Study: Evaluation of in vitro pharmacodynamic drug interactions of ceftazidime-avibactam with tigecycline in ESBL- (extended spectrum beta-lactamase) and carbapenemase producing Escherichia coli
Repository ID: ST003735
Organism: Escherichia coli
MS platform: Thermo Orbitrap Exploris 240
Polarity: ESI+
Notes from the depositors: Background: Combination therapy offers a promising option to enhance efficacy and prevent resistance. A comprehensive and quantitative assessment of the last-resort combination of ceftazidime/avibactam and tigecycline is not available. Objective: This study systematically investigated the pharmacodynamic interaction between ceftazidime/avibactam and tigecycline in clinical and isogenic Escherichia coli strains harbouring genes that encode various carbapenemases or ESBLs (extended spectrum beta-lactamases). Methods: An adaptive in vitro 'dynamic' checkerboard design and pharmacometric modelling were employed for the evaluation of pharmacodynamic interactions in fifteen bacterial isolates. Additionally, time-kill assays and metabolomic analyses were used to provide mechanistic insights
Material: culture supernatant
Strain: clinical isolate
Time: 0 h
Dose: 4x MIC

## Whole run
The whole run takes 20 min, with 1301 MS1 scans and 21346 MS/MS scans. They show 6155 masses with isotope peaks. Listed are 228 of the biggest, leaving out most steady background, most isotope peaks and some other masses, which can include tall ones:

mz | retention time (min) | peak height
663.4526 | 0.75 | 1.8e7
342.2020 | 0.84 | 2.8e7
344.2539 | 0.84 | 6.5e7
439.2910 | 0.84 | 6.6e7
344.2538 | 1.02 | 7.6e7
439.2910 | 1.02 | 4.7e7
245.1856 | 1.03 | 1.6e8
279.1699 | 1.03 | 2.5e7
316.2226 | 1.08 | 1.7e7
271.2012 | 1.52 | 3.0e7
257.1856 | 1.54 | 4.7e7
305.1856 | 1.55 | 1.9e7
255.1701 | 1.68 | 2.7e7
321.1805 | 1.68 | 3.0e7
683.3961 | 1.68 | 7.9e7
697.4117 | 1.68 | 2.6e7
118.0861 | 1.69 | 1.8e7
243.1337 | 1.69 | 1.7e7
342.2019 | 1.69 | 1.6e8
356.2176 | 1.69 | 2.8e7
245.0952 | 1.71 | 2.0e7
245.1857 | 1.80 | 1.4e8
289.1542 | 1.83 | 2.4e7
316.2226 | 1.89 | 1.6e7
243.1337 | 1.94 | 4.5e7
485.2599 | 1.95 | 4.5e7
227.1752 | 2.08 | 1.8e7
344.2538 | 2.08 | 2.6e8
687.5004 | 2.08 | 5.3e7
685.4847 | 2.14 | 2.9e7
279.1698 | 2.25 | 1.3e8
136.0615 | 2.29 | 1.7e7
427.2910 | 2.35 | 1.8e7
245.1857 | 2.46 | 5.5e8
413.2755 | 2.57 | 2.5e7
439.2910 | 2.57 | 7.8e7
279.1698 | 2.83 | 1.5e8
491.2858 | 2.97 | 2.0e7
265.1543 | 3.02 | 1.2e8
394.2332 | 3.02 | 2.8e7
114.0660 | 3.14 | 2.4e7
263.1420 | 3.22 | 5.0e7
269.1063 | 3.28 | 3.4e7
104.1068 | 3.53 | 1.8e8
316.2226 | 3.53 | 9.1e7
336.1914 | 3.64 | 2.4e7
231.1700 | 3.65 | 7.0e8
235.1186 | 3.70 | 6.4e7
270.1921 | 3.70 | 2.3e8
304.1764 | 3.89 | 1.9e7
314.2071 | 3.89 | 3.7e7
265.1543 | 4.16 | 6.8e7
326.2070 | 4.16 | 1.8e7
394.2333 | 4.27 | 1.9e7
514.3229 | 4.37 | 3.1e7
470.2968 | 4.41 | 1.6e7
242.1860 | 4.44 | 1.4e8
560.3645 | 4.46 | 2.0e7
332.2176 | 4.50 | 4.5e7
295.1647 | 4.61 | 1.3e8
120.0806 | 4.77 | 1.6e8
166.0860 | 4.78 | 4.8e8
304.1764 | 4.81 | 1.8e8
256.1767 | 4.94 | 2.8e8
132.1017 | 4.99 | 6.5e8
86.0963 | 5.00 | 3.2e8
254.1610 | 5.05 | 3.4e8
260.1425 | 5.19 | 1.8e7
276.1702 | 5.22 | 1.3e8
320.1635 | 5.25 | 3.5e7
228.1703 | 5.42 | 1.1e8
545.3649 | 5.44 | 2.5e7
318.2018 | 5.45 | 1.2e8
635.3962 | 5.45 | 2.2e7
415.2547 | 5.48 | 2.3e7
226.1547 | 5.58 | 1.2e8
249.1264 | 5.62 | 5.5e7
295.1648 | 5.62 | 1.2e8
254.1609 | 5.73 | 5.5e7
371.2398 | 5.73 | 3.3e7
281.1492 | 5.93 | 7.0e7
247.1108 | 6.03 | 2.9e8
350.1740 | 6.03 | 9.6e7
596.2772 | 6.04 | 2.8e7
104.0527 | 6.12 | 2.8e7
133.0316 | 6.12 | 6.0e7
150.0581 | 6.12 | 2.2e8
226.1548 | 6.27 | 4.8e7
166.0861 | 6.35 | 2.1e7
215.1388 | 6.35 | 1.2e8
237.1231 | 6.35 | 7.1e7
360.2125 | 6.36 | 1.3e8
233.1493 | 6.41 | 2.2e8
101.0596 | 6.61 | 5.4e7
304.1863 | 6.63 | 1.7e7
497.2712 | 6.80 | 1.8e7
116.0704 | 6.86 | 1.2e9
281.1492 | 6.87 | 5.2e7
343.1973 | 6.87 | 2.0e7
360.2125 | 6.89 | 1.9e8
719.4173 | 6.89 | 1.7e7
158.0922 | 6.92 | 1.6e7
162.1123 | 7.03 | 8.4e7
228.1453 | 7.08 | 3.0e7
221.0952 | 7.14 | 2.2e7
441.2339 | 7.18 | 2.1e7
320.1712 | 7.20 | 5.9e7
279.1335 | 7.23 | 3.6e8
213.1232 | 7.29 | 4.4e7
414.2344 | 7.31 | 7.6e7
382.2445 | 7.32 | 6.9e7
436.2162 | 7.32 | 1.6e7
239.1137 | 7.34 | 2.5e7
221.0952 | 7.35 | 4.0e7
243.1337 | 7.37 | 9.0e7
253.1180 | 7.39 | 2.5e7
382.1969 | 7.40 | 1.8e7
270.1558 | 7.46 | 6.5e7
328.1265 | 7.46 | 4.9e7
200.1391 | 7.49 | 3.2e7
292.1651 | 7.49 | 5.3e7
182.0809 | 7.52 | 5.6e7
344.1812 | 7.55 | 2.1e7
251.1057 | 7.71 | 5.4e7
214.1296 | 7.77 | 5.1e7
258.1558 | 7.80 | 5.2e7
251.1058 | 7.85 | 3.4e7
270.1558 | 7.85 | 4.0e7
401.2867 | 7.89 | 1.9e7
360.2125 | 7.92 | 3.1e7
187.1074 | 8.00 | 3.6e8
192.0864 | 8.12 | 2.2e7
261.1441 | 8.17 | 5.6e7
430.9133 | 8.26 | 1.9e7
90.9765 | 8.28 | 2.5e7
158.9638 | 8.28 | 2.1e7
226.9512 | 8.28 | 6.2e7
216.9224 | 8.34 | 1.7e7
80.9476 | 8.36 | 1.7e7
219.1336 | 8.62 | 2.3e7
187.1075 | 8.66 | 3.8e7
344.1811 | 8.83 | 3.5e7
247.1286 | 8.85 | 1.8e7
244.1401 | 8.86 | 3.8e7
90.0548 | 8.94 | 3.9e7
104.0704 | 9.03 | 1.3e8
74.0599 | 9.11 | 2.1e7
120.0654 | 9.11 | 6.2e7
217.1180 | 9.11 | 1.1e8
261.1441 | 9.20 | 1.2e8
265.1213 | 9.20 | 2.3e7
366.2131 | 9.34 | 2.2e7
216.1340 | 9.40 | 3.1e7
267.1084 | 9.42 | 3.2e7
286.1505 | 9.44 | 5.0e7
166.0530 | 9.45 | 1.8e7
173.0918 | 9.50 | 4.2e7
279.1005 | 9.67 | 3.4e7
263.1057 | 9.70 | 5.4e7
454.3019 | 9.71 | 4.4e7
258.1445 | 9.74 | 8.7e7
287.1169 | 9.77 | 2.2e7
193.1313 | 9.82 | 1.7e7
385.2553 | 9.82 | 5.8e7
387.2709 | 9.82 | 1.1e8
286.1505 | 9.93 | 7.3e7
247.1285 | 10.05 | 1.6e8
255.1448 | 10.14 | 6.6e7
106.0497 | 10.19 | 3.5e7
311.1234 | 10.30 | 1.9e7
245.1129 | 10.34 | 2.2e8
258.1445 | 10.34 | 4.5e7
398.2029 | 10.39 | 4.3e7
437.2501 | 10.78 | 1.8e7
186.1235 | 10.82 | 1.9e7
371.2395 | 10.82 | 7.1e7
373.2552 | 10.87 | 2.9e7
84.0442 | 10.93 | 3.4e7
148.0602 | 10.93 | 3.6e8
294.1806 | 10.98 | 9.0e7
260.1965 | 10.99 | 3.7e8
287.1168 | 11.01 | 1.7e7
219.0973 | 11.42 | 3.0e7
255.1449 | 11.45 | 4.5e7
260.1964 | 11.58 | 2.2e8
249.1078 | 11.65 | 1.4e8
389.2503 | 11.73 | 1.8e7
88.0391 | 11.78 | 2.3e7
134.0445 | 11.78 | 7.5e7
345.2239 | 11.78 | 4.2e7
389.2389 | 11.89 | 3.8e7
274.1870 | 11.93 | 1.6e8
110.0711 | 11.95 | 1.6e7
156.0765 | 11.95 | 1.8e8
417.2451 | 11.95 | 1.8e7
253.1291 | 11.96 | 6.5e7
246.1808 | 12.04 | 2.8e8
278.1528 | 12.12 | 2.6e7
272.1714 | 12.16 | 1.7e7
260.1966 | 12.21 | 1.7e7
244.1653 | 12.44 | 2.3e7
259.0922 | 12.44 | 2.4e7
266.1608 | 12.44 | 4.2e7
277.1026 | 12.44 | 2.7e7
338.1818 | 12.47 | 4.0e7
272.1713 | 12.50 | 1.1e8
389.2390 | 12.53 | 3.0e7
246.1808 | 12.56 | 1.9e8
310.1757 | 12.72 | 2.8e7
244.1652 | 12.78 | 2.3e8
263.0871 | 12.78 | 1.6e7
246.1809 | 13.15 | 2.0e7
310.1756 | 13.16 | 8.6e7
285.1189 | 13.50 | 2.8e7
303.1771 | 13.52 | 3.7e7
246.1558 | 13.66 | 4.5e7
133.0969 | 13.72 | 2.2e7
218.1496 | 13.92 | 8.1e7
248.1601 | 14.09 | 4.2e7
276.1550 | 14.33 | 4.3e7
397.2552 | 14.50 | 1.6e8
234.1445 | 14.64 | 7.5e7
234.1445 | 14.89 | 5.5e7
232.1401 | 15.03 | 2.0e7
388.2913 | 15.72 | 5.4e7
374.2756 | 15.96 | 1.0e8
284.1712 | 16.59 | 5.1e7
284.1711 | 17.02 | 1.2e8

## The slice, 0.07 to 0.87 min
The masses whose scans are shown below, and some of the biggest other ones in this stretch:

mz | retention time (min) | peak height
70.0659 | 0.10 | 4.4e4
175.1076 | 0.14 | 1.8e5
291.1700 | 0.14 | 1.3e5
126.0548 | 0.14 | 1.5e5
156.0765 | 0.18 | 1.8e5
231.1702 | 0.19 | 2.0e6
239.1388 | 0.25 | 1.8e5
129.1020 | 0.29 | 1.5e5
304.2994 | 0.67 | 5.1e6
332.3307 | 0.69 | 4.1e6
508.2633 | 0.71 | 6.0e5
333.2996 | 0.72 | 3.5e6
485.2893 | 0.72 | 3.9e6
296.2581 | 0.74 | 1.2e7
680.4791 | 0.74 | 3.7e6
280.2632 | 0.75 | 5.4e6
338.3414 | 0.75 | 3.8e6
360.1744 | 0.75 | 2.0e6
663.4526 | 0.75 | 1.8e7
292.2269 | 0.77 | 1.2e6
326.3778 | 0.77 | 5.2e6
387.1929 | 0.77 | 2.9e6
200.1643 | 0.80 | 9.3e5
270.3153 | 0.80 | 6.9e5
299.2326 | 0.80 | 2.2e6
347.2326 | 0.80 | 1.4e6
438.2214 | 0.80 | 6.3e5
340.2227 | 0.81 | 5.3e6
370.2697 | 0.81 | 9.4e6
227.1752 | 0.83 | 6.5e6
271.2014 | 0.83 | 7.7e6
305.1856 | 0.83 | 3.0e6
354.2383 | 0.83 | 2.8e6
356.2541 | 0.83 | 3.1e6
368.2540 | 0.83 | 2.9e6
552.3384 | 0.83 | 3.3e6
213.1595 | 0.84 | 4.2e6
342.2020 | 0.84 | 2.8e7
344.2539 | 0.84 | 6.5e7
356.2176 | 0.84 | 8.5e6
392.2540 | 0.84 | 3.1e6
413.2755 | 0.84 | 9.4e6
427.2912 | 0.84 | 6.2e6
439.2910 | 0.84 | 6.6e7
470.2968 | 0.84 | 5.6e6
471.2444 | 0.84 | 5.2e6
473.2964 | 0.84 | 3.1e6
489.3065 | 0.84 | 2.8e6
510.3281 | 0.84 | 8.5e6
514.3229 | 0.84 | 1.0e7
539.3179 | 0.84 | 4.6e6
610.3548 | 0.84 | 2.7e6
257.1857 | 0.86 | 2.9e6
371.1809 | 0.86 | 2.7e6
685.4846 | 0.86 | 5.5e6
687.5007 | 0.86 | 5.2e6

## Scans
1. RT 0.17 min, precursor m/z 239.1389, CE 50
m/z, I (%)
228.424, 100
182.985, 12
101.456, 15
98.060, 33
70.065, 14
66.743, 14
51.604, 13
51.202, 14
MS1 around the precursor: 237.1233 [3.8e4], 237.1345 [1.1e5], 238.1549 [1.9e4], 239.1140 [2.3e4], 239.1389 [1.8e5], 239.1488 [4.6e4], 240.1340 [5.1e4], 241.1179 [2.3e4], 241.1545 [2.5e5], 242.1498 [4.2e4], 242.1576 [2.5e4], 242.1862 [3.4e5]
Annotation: Ion formula probably C12H19N2O3+. Some main peaks are unassigned, so the spectrum may be mixed.

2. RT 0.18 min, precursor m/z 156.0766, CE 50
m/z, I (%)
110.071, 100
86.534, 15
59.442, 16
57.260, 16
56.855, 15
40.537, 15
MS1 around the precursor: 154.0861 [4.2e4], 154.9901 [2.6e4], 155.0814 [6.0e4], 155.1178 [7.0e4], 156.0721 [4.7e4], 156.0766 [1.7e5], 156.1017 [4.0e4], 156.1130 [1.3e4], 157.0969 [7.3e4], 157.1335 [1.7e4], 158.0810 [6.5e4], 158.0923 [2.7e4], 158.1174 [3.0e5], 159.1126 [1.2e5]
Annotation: Ion C6H10N3O2+, likely [M+H]+ of C6H9N3O2; structure open. This scan alone may not settle the call. Confidence 0.79.
Assigned peaks:
  110.071 = C5H8N3+ (loss of CH2O2)
Candidates for C6H9N3O2 [M+H]+, with the chance of each:
  histidine, NC(Cc1c[nH]cn1)C(=O)O (0.11)
  none of these (0.89)

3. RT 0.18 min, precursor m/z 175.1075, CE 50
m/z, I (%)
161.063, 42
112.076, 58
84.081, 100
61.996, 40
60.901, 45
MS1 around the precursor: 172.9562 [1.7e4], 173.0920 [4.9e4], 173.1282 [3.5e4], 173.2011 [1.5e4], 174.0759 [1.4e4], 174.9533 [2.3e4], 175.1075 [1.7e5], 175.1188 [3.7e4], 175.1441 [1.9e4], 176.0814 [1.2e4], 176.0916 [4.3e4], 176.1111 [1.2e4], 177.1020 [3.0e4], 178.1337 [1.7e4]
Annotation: Ion C7H15N2O3+, likely [M+H]+ of C7H14N2O3; structure open. Confidence 0.79. Class: Carboxylic acids and derivatives.
Assigned peaks:
  84.081 = C5H10N+ (loss of C2H5NO3)
  112.076 = C6H10NO+ (loss of CH5NO2)
Candidates for C7H14N2O3 [M+H]+, with the chance of each:
  N-epsilon-Formyl-L-lysine, NC(CCCCNC=O)C(=O)O (0.42)
  none of these (0.58)

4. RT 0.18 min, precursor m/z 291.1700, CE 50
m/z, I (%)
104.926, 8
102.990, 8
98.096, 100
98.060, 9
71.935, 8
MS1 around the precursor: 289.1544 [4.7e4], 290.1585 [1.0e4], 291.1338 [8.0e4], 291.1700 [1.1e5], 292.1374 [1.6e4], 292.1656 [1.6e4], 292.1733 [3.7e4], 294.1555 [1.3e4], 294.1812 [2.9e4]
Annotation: Ion C16H23N2O3+, likely [M+H]+ of C16H22N2O3; structure open. Confidence 0.83.
Assigned peaks:
  98.060 = C5H8NO+
  98.096 = C6H12N+
Candidates for C16H22N2O3 [M+H]+, with the chance of each:
  ethyl piperidinoacetylaminobenzoate, CCOC(=O)c1ccc(NC(=O)CN2CCCCC2)cc1 (0.48)
  none of these (0.52)

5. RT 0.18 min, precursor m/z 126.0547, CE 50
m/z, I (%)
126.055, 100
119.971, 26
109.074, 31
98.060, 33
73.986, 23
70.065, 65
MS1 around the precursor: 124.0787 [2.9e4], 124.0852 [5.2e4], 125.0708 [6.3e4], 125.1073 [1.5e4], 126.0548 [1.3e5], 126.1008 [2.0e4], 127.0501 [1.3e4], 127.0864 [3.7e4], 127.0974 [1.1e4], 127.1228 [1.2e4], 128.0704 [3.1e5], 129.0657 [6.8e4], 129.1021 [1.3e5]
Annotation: Ion C6H8NO2+, likely [M+H]+ of C6H7NO2; structure open. Confidence 0.72.
Assigned peaks:
  70.065 = C4H8N+ (loss of C2O2)
  98.060 = C5H8NO+ (loss of CO)
  126.055 = C6H8NO2+ precursor

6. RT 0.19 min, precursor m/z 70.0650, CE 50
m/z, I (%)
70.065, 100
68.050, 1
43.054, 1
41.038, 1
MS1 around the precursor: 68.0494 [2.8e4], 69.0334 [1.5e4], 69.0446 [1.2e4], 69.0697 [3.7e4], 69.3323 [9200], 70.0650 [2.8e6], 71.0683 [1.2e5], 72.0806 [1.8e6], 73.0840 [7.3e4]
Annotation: The ion is C4H8N+. Confidence 0.99.
Assigned peaks:
  41.038 = C3H5+ (loss of CH3N)
  43.054 = C3H7+ (loss of HCN)
  70.065 = C4H8N+ precursor

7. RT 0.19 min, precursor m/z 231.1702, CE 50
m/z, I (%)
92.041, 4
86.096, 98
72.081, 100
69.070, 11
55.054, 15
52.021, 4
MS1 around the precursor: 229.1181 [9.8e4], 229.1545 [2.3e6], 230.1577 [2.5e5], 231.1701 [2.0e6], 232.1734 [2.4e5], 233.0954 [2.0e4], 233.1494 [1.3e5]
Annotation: [M+H]+ of C11H22N2O3; a weak lead is ValylIsoleucine, CCC(C)C(NC(=O)C(N)C(C)C)C(=O)O or something close to it. Confidence 0.55. Class: Carboxylic acids and derivatives.
Assigned peaks:
  55.054 = C4H7+
  69.070 = C5H9+
  72.081 = C4H10N+
  86.096 = C5H12N+

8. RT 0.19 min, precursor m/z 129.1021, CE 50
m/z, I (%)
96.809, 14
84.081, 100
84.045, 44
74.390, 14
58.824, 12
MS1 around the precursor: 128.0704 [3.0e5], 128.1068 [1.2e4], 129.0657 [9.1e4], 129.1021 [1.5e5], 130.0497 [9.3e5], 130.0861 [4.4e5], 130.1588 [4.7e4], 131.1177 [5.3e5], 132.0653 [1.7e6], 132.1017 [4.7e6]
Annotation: Ion C6H13N2O+, likely [M+H]+ of C6H12N2O; structure open. Confidence 0.70.
Assigned peaks:
  84.045 = C4H6NO+ (loss of C2H7N)
  84.081 = C5H10N+ (loss of CH3NO)

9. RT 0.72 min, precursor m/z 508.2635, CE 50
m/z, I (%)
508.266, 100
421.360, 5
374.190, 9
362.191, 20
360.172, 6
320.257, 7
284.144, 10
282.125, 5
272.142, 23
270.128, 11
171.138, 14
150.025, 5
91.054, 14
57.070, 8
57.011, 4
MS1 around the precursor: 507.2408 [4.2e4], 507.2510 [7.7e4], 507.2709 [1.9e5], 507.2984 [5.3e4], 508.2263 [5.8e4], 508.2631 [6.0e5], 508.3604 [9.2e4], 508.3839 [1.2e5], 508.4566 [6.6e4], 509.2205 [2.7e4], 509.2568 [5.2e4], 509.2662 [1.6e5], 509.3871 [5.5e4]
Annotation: Fragments with one fitting formula: 171.138 C10H19O2+, 91.054 C7H7+, 57.070 C4H9+. Possible markers: 91.054 (benzyl or tropylium).

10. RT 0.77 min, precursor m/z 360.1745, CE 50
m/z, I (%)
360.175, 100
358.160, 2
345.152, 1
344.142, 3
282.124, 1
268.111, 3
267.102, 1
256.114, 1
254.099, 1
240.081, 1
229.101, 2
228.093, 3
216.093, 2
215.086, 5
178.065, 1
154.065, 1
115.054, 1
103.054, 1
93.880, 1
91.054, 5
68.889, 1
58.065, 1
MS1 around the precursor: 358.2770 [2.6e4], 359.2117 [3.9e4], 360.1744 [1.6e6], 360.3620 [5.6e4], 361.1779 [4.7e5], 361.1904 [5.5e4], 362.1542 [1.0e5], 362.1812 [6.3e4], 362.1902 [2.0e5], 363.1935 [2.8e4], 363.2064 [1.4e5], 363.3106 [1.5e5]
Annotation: Ion formula probably C27H22N+. Confidence 0.80.
Assigned peaks:
  58.065 = C3H8N+
  91.054 = C7H7+
  103.054 = C8H7+
  115.054 = C9H7+
  154.065 = C11H8N+
  178.065 = C13H8N+
  215.086 = C17H11+
  216.093 = C17H12+•
  228.093 = C18H12+•
  229.101 = C18H13+
  240.081 = C18H10N+
  268.111 = C20H14N+ (loss of C7H8)
  344.142 = C26H18N+ (loss of CH4)
  345.152 = C26H19N+•
  360.175 = C27H22N+ precursor

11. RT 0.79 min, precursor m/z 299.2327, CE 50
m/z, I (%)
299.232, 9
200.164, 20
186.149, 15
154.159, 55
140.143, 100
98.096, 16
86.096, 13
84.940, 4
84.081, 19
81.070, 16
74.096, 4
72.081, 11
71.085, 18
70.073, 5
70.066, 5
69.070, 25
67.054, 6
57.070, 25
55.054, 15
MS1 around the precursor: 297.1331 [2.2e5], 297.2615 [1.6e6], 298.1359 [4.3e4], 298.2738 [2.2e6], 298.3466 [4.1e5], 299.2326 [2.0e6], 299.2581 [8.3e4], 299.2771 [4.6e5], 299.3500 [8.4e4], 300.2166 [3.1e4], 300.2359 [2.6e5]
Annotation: The ion is C16H31N2O3+. Confidence 0.99.
Assigned peaks:
  55.054 = C4H7+
  57.070 = C4H9+
  67.054 = C5H7+
  69.070 = C5H9+
  70.066 = C4H8N+
  71.085 = C5H11+
  72.081 = C4H10N+
  74.096 = C4H12N+
  81.070 = C6H9+
  84.081 = C5H10N+
  86.096 = C5H12N+
  98.096 = C6H12N+
  140.143 = C9H18N+
  154.159 = C10H20N+
  186.149 = C10H20NO2+
  200.164 = C11H22NO2+ (loss of C5H9NO)
  299.232 = C16H31N2O3+ precursor

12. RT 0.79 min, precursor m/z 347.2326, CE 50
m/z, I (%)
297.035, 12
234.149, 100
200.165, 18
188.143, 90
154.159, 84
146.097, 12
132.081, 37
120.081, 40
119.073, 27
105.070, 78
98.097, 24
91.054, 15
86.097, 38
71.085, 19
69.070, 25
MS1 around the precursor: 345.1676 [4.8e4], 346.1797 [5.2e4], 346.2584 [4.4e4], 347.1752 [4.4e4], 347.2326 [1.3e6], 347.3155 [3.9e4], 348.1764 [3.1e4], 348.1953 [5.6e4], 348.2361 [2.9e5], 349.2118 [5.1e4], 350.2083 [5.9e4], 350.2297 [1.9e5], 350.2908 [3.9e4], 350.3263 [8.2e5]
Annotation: The ion is C20H31N2O3+. Confidence 0.96.
Assigned peaks:
  69.070 = C5H9+
  71.085 = C5H11+
  86.097 = C5H12N+
  91.054 = C7H7+
  98.097 = C6H12N+
  105.070 = C8H9+
  119.073 = C8H9N+•
  120.081 = C8H10N+
  132.081 = C9H10N+
  146.097 = C10H12N+
  154.159 = C10H20N+
  188.143 = C13H18N+
  234.149 = C14H20NO2+

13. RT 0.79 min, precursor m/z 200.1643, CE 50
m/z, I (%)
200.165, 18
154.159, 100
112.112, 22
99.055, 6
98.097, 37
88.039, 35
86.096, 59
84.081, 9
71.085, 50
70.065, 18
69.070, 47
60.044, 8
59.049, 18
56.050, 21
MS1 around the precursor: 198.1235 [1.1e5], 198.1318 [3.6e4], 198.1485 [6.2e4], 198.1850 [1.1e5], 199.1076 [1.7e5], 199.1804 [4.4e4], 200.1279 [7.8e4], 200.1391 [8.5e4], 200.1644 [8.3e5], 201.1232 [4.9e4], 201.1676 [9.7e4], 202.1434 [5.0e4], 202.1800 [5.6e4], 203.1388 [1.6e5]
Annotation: Appears at about the same time as scan 11, whose fragments include this mass, so it may be a piece broken off in the ion source. From this scan alone: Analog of 2-methyl-2-(piperidin-1-yl)propanoic acid (CC(C)(C(=O)O)N1CCCCC1); mass difference +28.0313, +C2H4. That gives C11H21NO2 ([M+H]+). The scaffold is a hypothesis.
Assigned peaks:
  56.050 = C3H6N+
  59.049 = C3H7O+
  69.070 = C5H9+
  70.065 = C4H8N+
  84.081 = C5H10N+
  86.096 = C5H12N+
  98.097 = C6H12N+
  112.112 = C7H14N+ (loss of C4H8O2)
  154.159 = C10H20N+ (loss of CH2O2)
  200.165 = C11H22NO2+ precursor

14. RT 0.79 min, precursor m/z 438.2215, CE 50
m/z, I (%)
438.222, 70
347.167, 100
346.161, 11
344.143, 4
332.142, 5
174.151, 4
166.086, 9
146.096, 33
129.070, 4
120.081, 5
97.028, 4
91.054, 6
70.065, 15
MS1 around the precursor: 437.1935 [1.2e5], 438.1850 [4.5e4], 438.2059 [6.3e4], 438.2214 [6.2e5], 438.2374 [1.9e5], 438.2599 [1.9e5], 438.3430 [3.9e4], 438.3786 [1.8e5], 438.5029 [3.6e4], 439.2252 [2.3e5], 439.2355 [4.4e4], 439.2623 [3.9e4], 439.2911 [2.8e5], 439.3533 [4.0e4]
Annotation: Fragments with one fitting formula: 166.086 C9H12NO2+, 146.096 C10H12N+, 91.054 C7H7+, 70.065 C4H8N+. The spectrum may be mixed.

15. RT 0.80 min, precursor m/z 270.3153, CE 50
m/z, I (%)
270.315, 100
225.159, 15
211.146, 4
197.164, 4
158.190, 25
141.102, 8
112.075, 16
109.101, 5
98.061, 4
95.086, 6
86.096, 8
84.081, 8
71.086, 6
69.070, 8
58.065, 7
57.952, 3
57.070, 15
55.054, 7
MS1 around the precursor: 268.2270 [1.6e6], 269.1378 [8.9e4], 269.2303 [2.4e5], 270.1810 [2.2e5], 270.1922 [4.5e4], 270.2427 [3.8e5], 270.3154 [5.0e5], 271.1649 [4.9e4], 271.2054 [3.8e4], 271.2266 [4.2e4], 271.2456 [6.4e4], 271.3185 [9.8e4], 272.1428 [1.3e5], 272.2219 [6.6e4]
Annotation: The ion is C18H40N+. Confidence 0.96. Class: Organonitrogen compounds.
Assigned peaks:
  55.054 = C4H7+
  57.070 = C4H9+
  58.065 = C3H8N+
  69.070 = C5H9+
  71.086 = C5H11+
  86.096 = C5H12N+
  158.190 = C10H24N+
  270.315 = C18H40N+ precursor

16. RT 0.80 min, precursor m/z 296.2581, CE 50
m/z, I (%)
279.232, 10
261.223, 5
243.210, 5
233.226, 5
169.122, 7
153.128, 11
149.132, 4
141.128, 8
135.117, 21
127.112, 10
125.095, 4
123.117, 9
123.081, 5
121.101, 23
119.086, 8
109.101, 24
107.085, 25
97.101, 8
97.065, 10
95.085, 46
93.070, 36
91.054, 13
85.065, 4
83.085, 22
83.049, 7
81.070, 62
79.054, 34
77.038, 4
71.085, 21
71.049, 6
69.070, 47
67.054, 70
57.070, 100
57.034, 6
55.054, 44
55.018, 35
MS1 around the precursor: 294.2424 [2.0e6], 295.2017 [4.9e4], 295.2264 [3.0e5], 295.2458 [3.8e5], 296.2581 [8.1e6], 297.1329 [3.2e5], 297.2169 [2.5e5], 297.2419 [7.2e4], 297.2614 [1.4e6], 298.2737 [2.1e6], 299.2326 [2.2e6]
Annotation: The ion is C18H34NO2+. Confidence 1.00.
Assigned peaks:
  55.018 = C3H3O+
  55.054 = C4H7+
  57.034 = C3H5O+
  57.070 = C4H9+
  67.054 = C5H7+
  69.070 = C5H9+
  71.049 = C4H7O+
  71.085 = C5H11+
  77.038 = C6H5+
  79.054 = C6H7+
  81.070 = C6H9+
  83.049 = C5H7O+
  83.085 = C6H11+
  91.054 = C7H7+
  93.070 = C7H9+
  95.085 = C7H11+
  97.065 = C6H9O+
  97.101 = C7H13+
  107.085 = C8H11+
  109.101 = C8H13+
  119.086 = C9H11+
  121.101 = C9H13+
  123.081 = C8H11O+
  123.117 = C9H15+
  125.095 = C8H13O+
  127.112 = C8H15O+
  135.117 = C10H15+
  141.128 = C9H17O+
  153.128 = C10H17O+
  169.122 = C10H17O2+
  233.226 = C17H29+ (loss of CH5NO2)
  243.210 = C18H27+ (loss of 2 H2O + NH3)
  279.232 = C18H31O2+ (loss of NH3)

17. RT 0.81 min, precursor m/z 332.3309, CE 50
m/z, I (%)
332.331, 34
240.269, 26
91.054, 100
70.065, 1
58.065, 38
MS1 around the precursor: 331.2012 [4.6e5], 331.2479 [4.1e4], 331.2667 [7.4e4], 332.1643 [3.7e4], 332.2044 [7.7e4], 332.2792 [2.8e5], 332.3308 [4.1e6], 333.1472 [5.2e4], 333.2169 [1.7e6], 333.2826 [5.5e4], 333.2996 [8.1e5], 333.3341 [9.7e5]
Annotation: Benzyl-dimethyl-tetradecylammonium, CCCCCCCCCCCCCC[N+](C)(C)Cc1ccccc1 or a close isomer (C23H42N, [M]+). Confidence 0.97.
Assigned peaks:
  58.065 = C3H8N+
  91.054 = C7H7+
  240.269 = C16H34N+ (loss of C7H8)
  332.331 = C23H42N+ precursor

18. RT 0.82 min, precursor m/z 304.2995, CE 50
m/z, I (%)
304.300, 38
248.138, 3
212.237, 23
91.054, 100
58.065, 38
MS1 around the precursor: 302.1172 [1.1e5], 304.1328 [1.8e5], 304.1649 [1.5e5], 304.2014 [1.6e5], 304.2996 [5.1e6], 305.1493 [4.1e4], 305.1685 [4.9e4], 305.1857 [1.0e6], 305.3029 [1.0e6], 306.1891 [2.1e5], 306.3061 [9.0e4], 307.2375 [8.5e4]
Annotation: Benzododecinium, CCCCCCCCCCCC[N+](C)(C)Cc1ccccc1 or a close isomer (C21H38N, [M]+). Confidence 0.97.
Assigned peaks:
  58.065 = C3H8N+
  91.054 = C7H7+
  212.237 = C14H30N+ (loss of C7H8)
  304.300 = C21H38N+ precursor

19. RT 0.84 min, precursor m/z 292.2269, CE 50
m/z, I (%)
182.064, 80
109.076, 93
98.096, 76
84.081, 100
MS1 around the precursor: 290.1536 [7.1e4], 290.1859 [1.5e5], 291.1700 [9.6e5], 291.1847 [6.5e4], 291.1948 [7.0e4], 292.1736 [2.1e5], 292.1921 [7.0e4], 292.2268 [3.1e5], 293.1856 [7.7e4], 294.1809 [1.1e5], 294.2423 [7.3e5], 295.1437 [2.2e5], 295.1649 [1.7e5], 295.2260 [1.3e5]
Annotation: Ion formula probably C18H30NO2+. Confidence 0.71.
Assigned peaks:
  84.081 = C5H10N+
  98.096 = C6H12N+

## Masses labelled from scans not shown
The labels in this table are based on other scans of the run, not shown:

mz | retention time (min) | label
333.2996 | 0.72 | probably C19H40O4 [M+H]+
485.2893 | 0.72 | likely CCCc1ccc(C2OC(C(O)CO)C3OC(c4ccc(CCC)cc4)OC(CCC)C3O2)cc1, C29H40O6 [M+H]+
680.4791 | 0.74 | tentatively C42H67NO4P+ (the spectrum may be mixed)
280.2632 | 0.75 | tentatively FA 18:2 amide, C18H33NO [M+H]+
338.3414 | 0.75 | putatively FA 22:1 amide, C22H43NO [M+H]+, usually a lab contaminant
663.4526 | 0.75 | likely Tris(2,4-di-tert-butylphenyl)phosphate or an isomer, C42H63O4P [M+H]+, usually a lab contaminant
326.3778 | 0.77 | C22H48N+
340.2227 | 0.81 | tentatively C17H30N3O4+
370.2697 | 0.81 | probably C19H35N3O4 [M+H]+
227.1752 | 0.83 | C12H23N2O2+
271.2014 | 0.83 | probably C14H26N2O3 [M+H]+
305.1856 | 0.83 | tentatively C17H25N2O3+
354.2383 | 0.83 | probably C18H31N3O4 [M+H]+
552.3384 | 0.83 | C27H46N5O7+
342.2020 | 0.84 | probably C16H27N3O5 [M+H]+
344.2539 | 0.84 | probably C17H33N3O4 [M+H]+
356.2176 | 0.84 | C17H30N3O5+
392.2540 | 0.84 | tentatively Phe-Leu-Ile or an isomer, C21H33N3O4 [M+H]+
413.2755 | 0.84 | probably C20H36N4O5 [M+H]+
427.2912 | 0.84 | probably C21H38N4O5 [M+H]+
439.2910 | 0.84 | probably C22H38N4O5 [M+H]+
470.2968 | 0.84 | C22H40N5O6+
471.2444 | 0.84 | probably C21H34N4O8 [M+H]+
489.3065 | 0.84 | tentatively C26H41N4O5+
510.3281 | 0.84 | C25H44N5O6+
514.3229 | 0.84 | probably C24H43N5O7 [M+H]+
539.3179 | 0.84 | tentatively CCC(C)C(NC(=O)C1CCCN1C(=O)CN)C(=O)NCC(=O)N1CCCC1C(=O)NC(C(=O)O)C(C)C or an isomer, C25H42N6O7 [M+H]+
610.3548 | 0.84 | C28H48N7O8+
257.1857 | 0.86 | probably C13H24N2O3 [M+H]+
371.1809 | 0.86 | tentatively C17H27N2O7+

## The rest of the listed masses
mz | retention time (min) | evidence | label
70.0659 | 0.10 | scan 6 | C4H8N+
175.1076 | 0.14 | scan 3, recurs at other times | probably C7H14N2O3 [M+H]+ (perhaps background, or a peak's tail)
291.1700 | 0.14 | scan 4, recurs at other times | probably C16H22N2O3 [M+H]+ (perhaps background, or a peak's tail)
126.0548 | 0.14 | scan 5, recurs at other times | probably C6H7NO2 [M+H]+ (perhaps background, or a peak's tail)
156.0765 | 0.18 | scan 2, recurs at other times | probably C6H9N3O2 [M+H]+ (perhaps background, or a peak's tail)
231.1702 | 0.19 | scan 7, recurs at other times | tentatively ValylIsoleucine or an isomer, C11H22N2O3 [M+H]+ (perhaps background, or a peak's tail)
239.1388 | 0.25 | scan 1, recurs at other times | tentatively C12H19N2O3+ (the spectrum may be mixed) (perhaps background, or a peak's tail)
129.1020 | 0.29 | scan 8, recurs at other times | probably C6H12N2O [M+H]+ (perhaps background, or a peak's tail)
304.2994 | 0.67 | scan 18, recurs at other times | Benzododecinium or an isomer, C21H38N [M]+, usually a lab contaminant (perhaps background, or a peak's tail)
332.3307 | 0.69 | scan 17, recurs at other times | Benzyl-dimethyl-tetradecylammonium or an isomer, C23H42N [M]+, usually a lab contaminant (perhaps background, or a peak's tail)
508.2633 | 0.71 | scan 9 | unassigned
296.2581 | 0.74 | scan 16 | C18H34NO2+
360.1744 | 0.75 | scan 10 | tentatively C27H22N+
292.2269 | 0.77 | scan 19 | tentatively C18H30NO2+
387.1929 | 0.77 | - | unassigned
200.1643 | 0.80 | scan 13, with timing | C11H22NO2+, probably an in-source fragment of the molecule that gives 299.2326 (C16H31N2O3+)
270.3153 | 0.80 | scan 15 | C18H40N+
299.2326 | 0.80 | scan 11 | C16H31N2O3+
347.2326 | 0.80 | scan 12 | C20H31N2O3+
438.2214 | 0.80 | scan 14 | unassigned
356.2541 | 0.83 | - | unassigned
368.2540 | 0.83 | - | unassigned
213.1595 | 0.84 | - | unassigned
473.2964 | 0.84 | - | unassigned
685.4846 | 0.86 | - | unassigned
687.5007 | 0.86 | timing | probably [2M+H]+ of the molecule that gives 344.2539 (C17H33N3O4)

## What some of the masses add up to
- At 0.84 min, 2 masses probably come from one molecule, C17H33N3O4: 344.2539 [M+H]+ and 687.5007 [2M+H]+.